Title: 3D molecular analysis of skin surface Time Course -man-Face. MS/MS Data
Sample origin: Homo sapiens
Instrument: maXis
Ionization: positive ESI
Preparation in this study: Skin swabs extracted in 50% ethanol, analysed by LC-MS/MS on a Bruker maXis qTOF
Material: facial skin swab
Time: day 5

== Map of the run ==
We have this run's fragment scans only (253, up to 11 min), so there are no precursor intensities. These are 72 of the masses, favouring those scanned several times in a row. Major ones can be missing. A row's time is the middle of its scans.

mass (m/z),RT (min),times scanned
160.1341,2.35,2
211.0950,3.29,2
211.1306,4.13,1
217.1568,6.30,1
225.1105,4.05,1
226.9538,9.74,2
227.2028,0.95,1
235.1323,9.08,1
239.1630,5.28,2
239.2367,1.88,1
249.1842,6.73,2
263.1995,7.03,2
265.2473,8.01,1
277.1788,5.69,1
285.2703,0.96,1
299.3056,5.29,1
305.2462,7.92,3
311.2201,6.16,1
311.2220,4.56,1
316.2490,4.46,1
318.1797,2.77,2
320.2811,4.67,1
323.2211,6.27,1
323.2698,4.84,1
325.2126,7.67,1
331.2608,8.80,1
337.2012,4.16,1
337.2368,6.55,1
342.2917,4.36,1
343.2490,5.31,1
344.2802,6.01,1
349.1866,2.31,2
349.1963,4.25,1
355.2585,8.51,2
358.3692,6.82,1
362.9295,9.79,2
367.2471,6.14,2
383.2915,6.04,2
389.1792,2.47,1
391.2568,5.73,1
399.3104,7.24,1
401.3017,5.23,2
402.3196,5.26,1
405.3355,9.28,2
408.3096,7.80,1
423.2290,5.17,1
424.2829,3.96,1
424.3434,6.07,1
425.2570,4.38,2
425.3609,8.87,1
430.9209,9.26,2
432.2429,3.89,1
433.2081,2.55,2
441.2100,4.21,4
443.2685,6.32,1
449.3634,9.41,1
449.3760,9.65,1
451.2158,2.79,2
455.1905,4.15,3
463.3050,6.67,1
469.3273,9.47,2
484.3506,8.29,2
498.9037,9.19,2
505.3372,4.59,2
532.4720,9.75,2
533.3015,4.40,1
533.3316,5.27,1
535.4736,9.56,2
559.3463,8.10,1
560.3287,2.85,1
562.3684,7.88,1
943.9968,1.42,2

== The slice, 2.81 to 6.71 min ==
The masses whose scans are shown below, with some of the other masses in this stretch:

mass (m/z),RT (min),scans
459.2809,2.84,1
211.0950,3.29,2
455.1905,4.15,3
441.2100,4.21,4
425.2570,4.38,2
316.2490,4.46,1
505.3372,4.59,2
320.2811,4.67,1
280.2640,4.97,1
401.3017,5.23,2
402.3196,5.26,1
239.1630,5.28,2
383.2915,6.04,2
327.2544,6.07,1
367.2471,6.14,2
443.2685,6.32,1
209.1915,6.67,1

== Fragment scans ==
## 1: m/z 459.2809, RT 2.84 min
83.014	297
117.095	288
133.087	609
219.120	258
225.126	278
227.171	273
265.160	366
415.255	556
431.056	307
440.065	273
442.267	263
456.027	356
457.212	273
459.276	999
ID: Tentatively decaethylene glycol, OCCOCCOCCOCCOCCOCCOCCOCCOCCOCCO or a related isomer (C20H42O11, [M+H]+). Some main peaks are unassigned, so the spectrum may be mixed.

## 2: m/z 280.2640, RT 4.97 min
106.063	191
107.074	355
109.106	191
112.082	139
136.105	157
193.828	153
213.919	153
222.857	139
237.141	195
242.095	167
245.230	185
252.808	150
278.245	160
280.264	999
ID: Best ion formula, uncertain: C18H34NO+. This ion alone may not settle the call.

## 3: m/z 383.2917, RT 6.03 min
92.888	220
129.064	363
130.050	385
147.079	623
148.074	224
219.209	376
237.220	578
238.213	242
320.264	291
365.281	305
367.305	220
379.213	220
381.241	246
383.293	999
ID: Best ion formula, uncertain: C21H39N2O4+.

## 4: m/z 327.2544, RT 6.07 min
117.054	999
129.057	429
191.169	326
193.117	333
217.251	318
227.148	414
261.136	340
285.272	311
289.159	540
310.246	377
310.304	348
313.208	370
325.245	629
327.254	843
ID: Best ion formula, uncertain: C19H35O4+. This ion alone may not settle the call. Some main peaks are unassigned, so the spectrum may be mixed.

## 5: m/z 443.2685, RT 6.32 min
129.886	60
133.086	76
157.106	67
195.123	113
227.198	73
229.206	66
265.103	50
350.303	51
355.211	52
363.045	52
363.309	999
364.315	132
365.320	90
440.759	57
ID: Tentatively CCCCCCCCCCCCOCCOCCOCCOCCOS(=O)(=O)O or a related isomer (C20H42O8S, [M+H]+). This scan alone may not settle the call. (p = 0.65).
Annotated peaks:
  m/z 133.086 C6H13O3+
  m/z 157.106 C9H17S+
  m/z 195.123 C8H19O5+
  m/z 363.309 C20H43O5+ (SO3 lost)

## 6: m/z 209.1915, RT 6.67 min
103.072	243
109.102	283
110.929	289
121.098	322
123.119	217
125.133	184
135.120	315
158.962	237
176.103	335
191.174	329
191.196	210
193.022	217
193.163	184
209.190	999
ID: Best ion formula, uncertain: C14H25O+. This scan alone may not settle the call. Some main peaks are unassigned, so the spectrum may be mixed.

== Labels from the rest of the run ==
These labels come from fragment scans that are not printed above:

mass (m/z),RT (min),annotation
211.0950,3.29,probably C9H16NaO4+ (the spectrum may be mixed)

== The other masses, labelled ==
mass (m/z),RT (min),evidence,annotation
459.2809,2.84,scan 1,"tentatively decaethylene glycol or an isomer, C20H42O11 [M+H]+ (the spectrum may be mixed), usually a lab contaminant"
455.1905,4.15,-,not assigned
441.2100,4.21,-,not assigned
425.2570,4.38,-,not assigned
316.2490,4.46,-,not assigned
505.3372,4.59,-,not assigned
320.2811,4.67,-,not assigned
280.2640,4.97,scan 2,tentatively C18H34NO+
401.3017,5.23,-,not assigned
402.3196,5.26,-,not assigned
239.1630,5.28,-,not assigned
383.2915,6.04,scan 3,tentatively C21H39N2O4+
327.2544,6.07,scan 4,tentatively C19H35O4+ (the spectrum may be mixed)
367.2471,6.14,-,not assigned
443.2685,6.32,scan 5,"tentatively CCCCCCCCCCCCOCCOCCOCCOCCOS(=O)(=O)O or an isomer, C20H42O8S [M+H]+, usually a lab contaminant"
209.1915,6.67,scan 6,tentatively C14H25O+ (the spectrum may be mixed)